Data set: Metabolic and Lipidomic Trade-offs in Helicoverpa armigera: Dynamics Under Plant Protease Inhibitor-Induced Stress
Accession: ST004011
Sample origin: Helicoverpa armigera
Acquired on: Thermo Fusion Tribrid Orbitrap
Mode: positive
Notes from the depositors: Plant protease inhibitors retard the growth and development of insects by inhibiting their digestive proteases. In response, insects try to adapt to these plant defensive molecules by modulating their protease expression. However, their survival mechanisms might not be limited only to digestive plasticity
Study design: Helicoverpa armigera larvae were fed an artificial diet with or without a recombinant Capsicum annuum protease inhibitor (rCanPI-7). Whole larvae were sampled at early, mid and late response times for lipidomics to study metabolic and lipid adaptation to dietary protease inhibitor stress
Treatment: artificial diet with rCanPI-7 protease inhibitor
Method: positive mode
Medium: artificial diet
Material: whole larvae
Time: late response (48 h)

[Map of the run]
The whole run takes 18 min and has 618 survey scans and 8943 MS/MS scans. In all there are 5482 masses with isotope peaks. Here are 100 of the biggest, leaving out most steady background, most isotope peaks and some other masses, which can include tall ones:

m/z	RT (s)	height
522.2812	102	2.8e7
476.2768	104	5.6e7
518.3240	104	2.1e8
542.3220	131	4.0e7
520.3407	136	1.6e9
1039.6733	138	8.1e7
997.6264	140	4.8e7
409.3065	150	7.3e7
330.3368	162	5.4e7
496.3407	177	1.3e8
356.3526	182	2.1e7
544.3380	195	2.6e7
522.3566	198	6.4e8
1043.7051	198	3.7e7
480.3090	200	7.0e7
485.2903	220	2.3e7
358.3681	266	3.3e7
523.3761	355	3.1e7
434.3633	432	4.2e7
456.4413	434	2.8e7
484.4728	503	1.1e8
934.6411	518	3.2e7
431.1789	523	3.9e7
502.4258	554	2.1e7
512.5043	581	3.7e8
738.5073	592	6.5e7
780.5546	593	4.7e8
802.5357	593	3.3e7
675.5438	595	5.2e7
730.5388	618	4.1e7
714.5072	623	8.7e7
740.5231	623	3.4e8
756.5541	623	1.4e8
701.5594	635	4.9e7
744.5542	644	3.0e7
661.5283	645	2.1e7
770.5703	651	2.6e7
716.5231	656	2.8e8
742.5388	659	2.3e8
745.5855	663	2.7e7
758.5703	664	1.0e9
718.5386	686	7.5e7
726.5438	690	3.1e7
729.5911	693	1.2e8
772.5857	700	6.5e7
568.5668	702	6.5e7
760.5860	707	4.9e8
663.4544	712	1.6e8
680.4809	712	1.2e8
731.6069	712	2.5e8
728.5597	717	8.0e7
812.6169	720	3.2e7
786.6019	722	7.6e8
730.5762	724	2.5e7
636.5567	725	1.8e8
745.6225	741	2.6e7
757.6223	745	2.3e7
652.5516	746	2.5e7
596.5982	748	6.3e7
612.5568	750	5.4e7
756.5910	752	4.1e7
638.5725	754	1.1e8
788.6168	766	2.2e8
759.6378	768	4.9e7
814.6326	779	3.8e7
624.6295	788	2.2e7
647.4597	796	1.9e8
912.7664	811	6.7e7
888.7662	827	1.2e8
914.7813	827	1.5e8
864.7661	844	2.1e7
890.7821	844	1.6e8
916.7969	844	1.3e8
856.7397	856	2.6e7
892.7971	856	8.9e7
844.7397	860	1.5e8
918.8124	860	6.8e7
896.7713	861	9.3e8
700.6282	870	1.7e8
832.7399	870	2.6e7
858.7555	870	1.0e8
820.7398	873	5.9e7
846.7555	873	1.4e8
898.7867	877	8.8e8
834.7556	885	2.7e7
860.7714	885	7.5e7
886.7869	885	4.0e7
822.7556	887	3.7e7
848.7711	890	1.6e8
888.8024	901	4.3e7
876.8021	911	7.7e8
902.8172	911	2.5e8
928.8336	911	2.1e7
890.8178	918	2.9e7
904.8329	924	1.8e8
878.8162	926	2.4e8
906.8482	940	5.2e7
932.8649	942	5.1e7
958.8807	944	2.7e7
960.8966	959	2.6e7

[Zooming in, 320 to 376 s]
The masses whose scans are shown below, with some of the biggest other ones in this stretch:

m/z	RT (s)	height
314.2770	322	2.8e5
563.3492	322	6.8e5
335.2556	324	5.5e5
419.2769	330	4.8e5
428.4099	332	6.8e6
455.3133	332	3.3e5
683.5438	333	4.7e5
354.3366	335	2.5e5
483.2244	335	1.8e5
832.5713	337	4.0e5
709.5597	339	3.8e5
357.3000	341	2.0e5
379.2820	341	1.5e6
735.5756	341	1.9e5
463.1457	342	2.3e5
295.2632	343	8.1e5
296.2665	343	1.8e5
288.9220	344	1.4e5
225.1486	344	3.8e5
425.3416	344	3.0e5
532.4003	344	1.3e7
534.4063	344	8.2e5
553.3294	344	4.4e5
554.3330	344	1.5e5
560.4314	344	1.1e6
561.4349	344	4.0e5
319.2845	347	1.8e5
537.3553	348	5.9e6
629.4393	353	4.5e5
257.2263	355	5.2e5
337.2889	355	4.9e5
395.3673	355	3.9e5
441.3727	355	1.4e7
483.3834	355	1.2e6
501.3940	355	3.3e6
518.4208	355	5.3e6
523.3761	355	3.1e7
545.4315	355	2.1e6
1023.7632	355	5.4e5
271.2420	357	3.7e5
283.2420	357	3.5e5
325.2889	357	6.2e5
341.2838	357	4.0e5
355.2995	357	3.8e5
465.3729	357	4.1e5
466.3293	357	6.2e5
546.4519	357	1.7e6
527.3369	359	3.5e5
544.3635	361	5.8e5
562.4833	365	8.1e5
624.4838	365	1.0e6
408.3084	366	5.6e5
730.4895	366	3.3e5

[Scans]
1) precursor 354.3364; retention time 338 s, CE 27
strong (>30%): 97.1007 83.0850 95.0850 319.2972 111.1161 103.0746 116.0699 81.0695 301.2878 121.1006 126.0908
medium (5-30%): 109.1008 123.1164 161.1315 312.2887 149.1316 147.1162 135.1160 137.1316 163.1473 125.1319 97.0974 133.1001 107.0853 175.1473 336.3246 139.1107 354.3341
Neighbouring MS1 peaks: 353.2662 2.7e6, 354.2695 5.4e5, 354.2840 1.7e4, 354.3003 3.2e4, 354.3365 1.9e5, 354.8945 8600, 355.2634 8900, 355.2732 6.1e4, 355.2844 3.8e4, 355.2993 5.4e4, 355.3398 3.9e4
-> C22H44NO2+; most likely C22H43NO2 as [M+H]+. No structure assigned. The spectrum may be mixed.
Peak formulas, by exact mass:
- 81.0695 = C6H9+
- 83.0850 = C6H11+
- 95.0850 = C7H11+
- 97.1007 = C7H13+
- 103.0746 = C5H11O2+
- 107.0853 = C8H11+
- 109.1008 = C8H13+
- 111.1161 = C8H15+
- 116.0699 = C5H10NO2+
- 121.1006 = C9H13+
- 123.1164 = C9H15+
- 125.1319 = C9H17+
- 126.0908 = C7H12NO+
- 133.1001 = C10H13+
- 135.1160 = C10H15+
- 137.1316 = C10H17+
- 139.1107 = C9H15O+
- 147.1162 = C11H15+
- 149.1316 = C11H17+
- 161.1315 = C12H17+
- 163.1473 = C12H19+
- 175.1473 = C13H19+
- 301.2878 = C22H37+ (loss of 2 H2O + NH3)
- 312.2887 = C19H38NO2+ (loss of C3H6)
- 319.2972 = C22H39O+ (loss of H2O + NH3)
- 336.3246 = C22H42NO+ (loss of H2O)
- 354.3341 = C22H44NO2+ (precursor)

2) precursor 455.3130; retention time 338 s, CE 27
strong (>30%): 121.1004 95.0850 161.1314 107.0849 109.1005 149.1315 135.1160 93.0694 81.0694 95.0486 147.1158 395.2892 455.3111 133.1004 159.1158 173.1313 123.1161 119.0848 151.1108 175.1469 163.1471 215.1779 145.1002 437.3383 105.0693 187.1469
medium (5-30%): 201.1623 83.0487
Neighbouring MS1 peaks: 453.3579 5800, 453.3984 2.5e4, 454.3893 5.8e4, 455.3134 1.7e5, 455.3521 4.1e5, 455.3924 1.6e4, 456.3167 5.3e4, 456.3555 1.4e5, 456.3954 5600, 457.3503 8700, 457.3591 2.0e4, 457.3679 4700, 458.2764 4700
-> C27H44NaO4+; most likely C27H44O4 as [M+Na]+. No structure assigned. This scan alone may not settle the call. The spectrum may be mixed.
Peak formulas, by exact mass:
- 81.0694 = C6H9+
- 83.0487 = C5H7O+
- 93.0694 = C7H9+
- 95.0486 = C6H7O+
- 95.0850 = C7H11+
- 105.0693 = C8H9+
- 107.0849 = C8H11+
- 109.1005 = C8H13+
- 119.0848 = C9H11+
- 121.1004 = C9H13+
- 123.1161 = C9H15+
- 133.1004 = C10H13+
- 135.1160 = C10H15+
- 145.1002 = C11H13+
- 147.1158 = C11H15+
- 149.1315 = C11H17+
- 151.1108 = C10H15O+
- 159.1158 = C12H15+
- 161.1314 = C12H17+
- 163.1471 = C12H19+
- 173.1313 = C13H17+
- 175.1469 = C13H19+
- 187.1469 = C14H19+
- 201.1623 = C15H21+
- 215.1779 = C16H23+
- 395.2892 = C25H40NaO2+ (loss of C2H4O2)
- 455.3111 = C27H44NaO4+ (precursor)
Candidates for C27H44O4 [M+Na]+, with the chance of each:
- Isolithocholic acid, acetate-methyl ester, COC(=O)CCC(C)C1CCC2C3CCC4CC(OC(C)=O)CCC4(C)C3CCC12C (0.17)
- CCC1CC2C3CCC(C(C)CC(=O)O)C3(C)CCC2C2(C)CCC(OC(C)=O)CC12 (0.05)
- CCCC1(OC(C)=O)CCC2C3CCC4CC(OC(C)=O)CC(C)C4(C)C3CCC21C (0.03)
- none of these (0.75)

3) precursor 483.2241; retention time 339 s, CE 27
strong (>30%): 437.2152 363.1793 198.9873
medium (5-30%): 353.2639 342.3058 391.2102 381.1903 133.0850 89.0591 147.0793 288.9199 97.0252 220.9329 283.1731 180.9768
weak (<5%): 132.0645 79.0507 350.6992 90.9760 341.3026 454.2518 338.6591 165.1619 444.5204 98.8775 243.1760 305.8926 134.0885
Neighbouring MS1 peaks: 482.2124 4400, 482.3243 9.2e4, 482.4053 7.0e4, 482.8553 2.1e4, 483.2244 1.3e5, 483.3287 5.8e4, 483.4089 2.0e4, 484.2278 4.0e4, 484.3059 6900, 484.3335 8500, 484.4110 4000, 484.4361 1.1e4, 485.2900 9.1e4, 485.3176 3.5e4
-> Neutral losses: CH2O2 to 437.2152. Small ions: 133.0850 C6H13O3+, 89.0591 C4H9O2+. No confident formula. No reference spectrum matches.

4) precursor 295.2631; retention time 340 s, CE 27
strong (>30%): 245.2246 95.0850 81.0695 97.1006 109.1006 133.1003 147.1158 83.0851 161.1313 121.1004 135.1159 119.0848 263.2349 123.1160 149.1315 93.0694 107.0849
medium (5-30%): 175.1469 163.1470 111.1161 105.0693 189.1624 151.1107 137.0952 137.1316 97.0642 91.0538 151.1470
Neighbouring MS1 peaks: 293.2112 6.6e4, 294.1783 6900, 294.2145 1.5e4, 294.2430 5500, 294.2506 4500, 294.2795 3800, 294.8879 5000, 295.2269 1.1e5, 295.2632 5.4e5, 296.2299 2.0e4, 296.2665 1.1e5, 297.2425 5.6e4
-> C19H35O2+; most likely C19H34O2 as [M+H]+. No structure assigned. Class: Fatty Acyls.
Peak formulas, by exact mass:
- 81.0695 = C6H9+
- 83.0851 = C6H11+
- 91.0538 = C7H7+
- 93.0694 = C7H9+
- 95.0850 = C7H11+
- 97.0642 = C6H9O+ (loss of C13H26O)
- 97.1006 = C7H13+ (loss of C12H22O2)
- 105.0693 = C8H9+
- 107.0849 = C8H11+ (loss of C11H24O2)
- 109.1006 = C8H13+ (loss of C11H22O2)
- 111.1161 = C8H15+ (loss of C11H20O2)
- 119.0848 = C9H11+
- 121.1004 = C9H13+ (loss of C10H22O2)
- 123.1160 = C9H15+ (loss of C10H20O2)
- 133.1003 = C10H13+
- 135.1159 = C10H15+ (loss of C9H20O2)
- 137.0952 = C9H13O+ (loss of C10H22O)
- 137.1316 = C10H17+ (loss of C9H18O2)
- 147.1158 = C11H15+
- 149.1315 = C11H17+ (loss of C8H18O2)
- 151.1107 = C10H15O+ (loss of C9H20O)
- 151.1470 = C11H19+ (loss of C8H16O2)
- 161.1313 = C12H17+
- 163.1470 = C12H19+ (loss of C7H16O2)
- 245.2246 = C18H29+
- 263.2349 = C18H31O+ (loss of CH4O)

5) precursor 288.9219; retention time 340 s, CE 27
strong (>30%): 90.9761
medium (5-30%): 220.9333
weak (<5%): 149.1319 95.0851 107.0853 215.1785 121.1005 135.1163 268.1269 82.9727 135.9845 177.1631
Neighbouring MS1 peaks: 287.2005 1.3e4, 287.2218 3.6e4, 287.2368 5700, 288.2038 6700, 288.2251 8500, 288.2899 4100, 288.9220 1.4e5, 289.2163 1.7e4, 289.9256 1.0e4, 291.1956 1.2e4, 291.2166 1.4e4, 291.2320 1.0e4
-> Likely inorganic or metal-containing ion. This scan alone may not settle the call.

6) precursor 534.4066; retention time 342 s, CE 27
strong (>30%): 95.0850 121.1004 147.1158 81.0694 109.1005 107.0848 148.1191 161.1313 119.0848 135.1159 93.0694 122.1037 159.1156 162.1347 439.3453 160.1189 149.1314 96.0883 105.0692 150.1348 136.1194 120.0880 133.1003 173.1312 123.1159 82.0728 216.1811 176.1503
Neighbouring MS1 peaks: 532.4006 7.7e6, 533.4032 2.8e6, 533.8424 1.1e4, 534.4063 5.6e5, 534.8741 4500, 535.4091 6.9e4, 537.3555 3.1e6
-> C32H54NO5+; most likely C32H50O5 as [M+NH4]+. No structure assigned. The selected precursor is its M+2 isotope peak.

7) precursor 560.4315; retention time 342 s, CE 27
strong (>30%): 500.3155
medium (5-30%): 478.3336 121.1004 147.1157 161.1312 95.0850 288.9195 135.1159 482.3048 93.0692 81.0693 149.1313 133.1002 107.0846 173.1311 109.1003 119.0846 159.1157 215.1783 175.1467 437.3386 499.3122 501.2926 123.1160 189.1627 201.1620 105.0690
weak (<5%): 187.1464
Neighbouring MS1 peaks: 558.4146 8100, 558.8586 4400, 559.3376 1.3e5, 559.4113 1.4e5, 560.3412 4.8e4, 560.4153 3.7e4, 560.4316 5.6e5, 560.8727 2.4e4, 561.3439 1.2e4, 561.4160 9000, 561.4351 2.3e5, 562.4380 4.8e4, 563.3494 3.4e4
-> Small ions: 173.1311 C13H17+, 161.1312 C12H17+, 159.1157 C12H15+, 149.1313 C11H17+, 147.1157 C11H15+, 135.1159 C10H15+, 133.1002 C10H13+, 123.1160 C9H15+, 121.1004 C9H13+, 119.0846 C9H11+, 109.1003 C8H13+, 107.0846 C8H11+, 105.0690 C8H9+, 95.0850 C7H11+, 93.0692 C7H9+, 81.0693 C6H9+. No confident formula. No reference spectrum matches.

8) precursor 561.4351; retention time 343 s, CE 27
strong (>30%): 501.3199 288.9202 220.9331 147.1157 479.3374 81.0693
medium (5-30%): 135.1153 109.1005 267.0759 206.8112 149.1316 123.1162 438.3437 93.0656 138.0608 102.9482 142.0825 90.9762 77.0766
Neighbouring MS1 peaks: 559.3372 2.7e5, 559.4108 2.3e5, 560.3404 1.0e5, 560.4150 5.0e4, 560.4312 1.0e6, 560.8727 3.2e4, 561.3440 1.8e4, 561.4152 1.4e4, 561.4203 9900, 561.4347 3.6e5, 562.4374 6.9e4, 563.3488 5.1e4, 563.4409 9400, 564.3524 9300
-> Small ions: 149.1316 C11H17+, 147.1157 C11H15+, 123.1162 C9H15+, 109.1005 C8H13+, 81.0693 C6H9+. No confident formula. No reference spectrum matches.

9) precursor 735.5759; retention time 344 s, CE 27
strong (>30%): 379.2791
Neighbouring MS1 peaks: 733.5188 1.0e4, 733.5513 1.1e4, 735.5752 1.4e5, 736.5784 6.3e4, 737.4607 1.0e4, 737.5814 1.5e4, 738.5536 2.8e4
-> Probably MG 18:1, C21H40O4, as [2M+Na]+. This ion alone may not settle the call.
Peak formulas, by exact mass:
- 379.2791 = C21H40NaO4+

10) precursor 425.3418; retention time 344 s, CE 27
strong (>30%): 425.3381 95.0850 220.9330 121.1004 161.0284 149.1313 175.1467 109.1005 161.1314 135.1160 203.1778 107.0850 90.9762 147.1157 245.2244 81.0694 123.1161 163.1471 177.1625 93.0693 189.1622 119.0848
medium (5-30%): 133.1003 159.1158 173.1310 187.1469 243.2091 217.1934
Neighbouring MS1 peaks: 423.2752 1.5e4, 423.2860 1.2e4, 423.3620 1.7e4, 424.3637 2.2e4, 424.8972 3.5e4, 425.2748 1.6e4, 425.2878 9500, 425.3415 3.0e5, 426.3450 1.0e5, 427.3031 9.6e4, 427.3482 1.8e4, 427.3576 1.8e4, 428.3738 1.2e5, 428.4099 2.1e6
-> Best ion formula, uncertain: C29H45O2+.
Peak formulas, by exact mass:
- 81.0694 = C6H9+
- 93.0693 = C7H9+
- 95.0850 = C7H11+
- 107.0850 = C8H11+
- 109.1005 = C8H13+
- 119.0848 = C9H11+
- 121.1004 = C9H13+
- 123.1161 = C9H15+
- 133.1003 = C10H13+
- 135.1160 = C10H15+
- 147.1157 = C11H15+
- 149.1313 = C11H17+
- 159.1158 = C12H15+
- 161.1314 = C12H17+
- 163.1471 = C12H19+
- 173.1310 = C13H17+
- 175.1467 = C13H19+
- 177.1625 = C13H21+
- 187.1469 = C14H19+
- 189.1622 = C14H21+
- 203.1778 = C15H23+
- 217.1934 = C16H25+
- 243.2091 = C18H27+ (loss of C11H18O2)
- 245.2244 = C18H29+ (loss of C11H16O2)
- 425.3381 = C29H45O2+ (precursor)

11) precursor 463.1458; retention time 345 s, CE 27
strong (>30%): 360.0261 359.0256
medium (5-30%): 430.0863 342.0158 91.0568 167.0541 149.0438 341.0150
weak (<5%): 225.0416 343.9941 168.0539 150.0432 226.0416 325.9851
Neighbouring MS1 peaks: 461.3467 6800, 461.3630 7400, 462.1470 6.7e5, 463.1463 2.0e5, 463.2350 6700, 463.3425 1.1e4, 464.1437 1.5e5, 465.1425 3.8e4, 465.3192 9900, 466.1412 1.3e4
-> Likely siloxane background ion. This scan alone may not settle the call.

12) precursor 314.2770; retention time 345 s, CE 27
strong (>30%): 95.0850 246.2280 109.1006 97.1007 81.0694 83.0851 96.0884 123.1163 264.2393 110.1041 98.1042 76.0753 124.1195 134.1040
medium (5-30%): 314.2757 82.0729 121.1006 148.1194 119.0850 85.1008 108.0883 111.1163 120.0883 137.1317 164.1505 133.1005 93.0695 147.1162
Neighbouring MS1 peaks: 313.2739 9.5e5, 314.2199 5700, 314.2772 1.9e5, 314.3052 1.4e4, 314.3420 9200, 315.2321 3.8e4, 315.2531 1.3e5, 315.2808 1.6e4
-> The ion is C19H37O3+. Class: Fatty Acyls. The selected precursor is its M+1 isotope peak.

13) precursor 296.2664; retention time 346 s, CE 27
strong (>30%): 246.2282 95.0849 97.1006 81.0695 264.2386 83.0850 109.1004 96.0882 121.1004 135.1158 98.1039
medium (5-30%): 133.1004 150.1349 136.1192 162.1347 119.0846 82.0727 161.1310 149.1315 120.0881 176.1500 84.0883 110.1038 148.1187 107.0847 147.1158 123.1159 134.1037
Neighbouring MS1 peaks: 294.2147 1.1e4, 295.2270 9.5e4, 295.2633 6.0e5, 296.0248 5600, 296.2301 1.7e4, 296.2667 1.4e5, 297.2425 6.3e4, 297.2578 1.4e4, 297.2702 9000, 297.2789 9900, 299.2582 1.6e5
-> The ion is C19H35O2+. The selected precursor is its M+1 isotope peak.

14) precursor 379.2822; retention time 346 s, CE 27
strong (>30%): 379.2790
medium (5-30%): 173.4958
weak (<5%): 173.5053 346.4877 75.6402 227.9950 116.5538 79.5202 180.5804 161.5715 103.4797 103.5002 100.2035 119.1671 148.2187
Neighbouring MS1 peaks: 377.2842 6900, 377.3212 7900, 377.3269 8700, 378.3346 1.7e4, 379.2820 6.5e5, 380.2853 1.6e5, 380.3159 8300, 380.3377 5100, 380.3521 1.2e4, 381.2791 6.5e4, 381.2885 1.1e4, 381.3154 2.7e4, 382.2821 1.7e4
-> Appears at about the same time as scan 9, and the two masses fit one molecule, C21H40O4, as [2M+Na]+ there and [M+Na]+ here. The ion is then C21H40NaO4+.

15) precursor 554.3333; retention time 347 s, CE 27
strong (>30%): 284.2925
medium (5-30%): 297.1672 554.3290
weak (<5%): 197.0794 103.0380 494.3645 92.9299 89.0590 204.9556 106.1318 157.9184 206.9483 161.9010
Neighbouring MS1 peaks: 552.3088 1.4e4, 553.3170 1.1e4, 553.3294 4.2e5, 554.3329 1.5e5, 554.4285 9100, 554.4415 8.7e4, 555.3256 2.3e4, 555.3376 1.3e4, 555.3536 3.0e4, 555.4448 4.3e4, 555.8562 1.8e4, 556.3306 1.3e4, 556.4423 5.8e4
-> Ranked ion formulas (unconfirmed): C29H48NO9+ 0.70. Assuming C29H48NO9+: fragment formulas: 297.1672 C16H25O5+, 284.2925 C18H38NO+. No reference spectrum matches.

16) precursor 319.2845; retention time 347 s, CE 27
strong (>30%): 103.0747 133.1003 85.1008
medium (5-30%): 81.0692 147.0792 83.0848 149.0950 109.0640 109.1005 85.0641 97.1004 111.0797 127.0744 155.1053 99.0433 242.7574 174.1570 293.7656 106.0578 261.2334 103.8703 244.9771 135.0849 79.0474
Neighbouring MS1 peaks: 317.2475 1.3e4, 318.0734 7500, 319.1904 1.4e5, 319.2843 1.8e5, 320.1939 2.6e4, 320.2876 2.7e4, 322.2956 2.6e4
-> Best ion formula, uncertain: C18H39O4+.
Peak formulas, by exact mass:
- 81.0692 = C6H9+
- 83.0848 = C6H11+
- 85.0641 = C5H9O+
- 85.1008 = C6H13+
- 97.1004 = C7H13+
- 99.0433 = C5H7O2+
- 103.0747 = C5H11O2+
- 109.0640 = C7H9O+
- 109.1005 = C8H13+
- 111.0797 = C7H11O+
- 127.0744 = C7H11O2+
- 133.1003 = C10H13+
- 155.1053 = C9H15O2+

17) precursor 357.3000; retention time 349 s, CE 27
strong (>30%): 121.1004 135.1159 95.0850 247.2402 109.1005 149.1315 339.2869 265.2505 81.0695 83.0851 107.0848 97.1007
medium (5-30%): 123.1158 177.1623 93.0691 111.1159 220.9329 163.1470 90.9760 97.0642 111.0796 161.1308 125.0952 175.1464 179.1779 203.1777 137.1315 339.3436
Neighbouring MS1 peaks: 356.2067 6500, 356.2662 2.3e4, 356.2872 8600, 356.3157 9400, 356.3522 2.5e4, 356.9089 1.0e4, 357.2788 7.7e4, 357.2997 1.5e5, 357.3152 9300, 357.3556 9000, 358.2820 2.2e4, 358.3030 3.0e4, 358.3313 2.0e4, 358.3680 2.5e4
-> Elutes with scan 9, and together they fit one molecule, C21H40O4, as [2M+Na]+ there and [M+H]+ here. C21H40O4, seen as [M+H]+: MG 18:1. Belongs to monoacylglycerol.
Peak formulas, by exact mass:
- 81.0695 = C6H9+
- 83.0851 = C6H11+
- 93.0691 = C7H9+
- 95.0850 = C7H11+
- 97.0642 = C6H9O+
- 97.1007 = C7H13+
- 107.0848 = C8H11+
- 109.1005 = C8H13+
- 111.0796 = C7H11O+
- 111.1159 = C8H15+
- 121.1004 = C9H13+
- 123.1158 = C9H15+
- 125.0952 = C8H13O+
- 135.1159 = C10H15+
- 137.1315 = C10H17+
- 149.1315 = C11H17+
- 163.1470 = C12H19+
- 177.1623 = C13H21+
- 247.2402 = C18H31+
- 265.2505 = C18H33O+ (loss of C3H8O3)
- 339.2869 = C21H39O3+ (loss of H2O)

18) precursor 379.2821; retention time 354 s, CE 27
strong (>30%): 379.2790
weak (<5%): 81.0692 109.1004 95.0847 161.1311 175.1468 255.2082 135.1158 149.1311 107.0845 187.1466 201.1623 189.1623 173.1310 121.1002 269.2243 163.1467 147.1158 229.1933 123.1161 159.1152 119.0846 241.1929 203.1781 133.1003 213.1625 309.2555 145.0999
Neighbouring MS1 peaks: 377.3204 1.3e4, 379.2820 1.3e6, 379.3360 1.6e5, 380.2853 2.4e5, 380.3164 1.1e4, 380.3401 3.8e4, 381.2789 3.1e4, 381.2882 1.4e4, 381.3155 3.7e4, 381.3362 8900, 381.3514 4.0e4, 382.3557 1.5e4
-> Comes out with scan 9, and together they fit one molecule, C21H40O4, as [2M+Na]+ there and [M+Na]+ here. Probably MG 18:1, C21H40O4, as [M+Na]+. This ion alone may not settle the call.
Peak formulas, by exact mass:
- 81.0692 = C6H9+
- 95.0847 = C7H11+
- 107.0845 = C8H11+
- 109.1004 = C8H13+
- 119.0846 = C9H11+
- 121.1002 = C9H13+
- 123.1161 = C9H15+
- 133.1003 = C10H13+
- 135.1158 = C10H15+
- 145.0999 = C11H13+
- 147.1158 = C11H15+
- 149.1311 = C11H17+
- 159.1152 = C12H15+
- 161.1311 = C12H17+
- 163.1467 = C12H19+
- 173.1310 = C13H17+
- 175.1468 = C13H19+
- 187.1466 = C14H19+
- 189.1623 = C14H21+
- 201.1623 = C15H21+
- 203.1781 = C15H23+
- 241.1929 = C18H25+
- 255.2082 = C19H27+
- 269.2243 = C20H29+
- 379.2790 = C21H40NaO4+ (precursor)

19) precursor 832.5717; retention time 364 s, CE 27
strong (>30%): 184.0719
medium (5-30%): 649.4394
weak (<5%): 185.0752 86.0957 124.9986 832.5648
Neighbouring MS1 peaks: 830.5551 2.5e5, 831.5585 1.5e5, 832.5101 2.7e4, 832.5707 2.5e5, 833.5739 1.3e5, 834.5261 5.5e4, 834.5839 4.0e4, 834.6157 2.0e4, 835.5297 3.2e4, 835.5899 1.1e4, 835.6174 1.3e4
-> C44H83NO11P+; most likely C44H82NO11P as [M+H]+. No structure assigned. Class: Glycerophospholipids.
Peak formulas, by exact mass:
- 184.0719 = C5H15NO4P+
- 649.4394 = C34H66O9P+ (loss of C10H17NO2)
- 832.5648 = C44H83NO11P+ (precursor)

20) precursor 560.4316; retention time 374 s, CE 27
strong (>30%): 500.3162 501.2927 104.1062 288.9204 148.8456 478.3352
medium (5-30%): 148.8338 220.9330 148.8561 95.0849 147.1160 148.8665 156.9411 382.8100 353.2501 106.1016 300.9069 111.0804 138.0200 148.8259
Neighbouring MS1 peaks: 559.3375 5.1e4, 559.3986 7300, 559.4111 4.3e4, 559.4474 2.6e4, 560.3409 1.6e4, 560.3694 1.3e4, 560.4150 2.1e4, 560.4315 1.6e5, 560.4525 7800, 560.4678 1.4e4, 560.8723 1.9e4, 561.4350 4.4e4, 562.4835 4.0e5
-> Small ions: 147.1160 C11H15+, 111.0804 C7H11O+, 104.1062 C5H14NO+, 95.0849 C7H11+. Possible markers: 104.1062 (choline). No confident formula. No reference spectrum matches.

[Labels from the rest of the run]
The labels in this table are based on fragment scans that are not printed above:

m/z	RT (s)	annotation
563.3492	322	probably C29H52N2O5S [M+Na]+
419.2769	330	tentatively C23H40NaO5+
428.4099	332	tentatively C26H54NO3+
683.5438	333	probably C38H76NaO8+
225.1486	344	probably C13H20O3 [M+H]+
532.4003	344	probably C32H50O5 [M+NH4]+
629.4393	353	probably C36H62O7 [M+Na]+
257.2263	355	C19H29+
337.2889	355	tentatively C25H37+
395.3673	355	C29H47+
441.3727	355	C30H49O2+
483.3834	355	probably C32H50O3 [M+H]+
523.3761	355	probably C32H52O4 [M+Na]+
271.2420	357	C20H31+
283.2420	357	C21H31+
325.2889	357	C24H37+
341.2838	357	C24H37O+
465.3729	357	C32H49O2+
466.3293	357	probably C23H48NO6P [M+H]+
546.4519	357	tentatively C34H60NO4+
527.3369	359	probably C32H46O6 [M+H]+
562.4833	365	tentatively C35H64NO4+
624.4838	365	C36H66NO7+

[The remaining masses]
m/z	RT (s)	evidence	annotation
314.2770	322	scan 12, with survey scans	probably an isotope peak of 313.2737
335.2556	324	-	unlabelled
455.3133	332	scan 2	probably C27H44O4 [M+Na]+ (the spectrum may be mixed)
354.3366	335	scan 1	probably C22H43NO2 [M+H]+ (the spectrum may be mixed)
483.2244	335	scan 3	unlabelled
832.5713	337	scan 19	probably C44H82NO11P [M+H]+
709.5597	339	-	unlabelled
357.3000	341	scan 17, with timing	probably [M+H]+ of the molecule that gives 379.2820 (likely MG 18:1)
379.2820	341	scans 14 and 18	likely MG 18:1, C21H40O4 [M+Na]+
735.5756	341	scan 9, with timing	probably [2M+Na]+ of the molecule that gives 379.2820 (likely MG 18:1)
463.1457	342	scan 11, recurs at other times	probably a siloxane background ion (perhaps background, or a peak's tail)
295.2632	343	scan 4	probably C19H34O2 [M+H]+
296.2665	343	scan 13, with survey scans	probably an isotope peak of 295.2632
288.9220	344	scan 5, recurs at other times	probably an inorganic or metal-containing ion (perhaps background, or a peak's tail)
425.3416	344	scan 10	tentatively C29H45O2+
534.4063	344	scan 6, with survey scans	probably an isotope peak of 532.4003
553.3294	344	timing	probably [M+K]+ of the molecule that gives 532.4003 (C32H50O5)
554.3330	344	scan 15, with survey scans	probably an isotope peak of 553.3294
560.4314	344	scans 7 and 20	unlabelled
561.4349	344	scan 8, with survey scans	probably an isotope peak of 560.4314
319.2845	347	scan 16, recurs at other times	tentatively C18H39O4+ (perhaps background, or a peak's tail)
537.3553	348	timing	probably [M+Na]+ of the molecule that gives 532.4003 (C32H50O5)
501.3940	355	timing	probably [M+H]+ of the molecule that gives 523.3761 (C32H52O4)
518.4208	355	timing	probably [M+NH4]+ of the molecule that gives 523.3761 (C32H52O4)
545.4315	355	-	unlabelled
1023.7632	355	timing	probably [2M+Na]+ of the molecule that gives 523.3761 (C32H52O4)
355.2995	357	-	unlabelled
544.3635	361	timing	probably [M+NH4]+ of the molecule that gives 527.3369 (C32H46O6)
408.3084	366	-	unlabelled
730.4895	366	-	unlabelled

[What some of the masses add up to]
- At 341 s, 3 masses probably come from one molecule, likely MG 18:1 (C21H40O4): 379.2820 [M+Na]+, 357.3000 [M+H]+ and 735.5756 [2M+Na]+.
- At 344 s, 3 masses probably come from one molecule, C32H50O5: 532.4003 [M+NH4]+, 537.3553 [M+Na]+ and 553.3294 [M+K]+.
- At 355 s, 4 masses probably come from one molecule, C32H52O4: 523.3761 [M+Na]+, 501.3940 [M+H]+, 518.4208 [M+NH4]+ and 1023.7632 [2M+Na]+.
- At 359 s, 2 masses probably come from one molecule, C32H46O6: 527.3369 [M+H]+ and 544.3635 [M+NH4]+.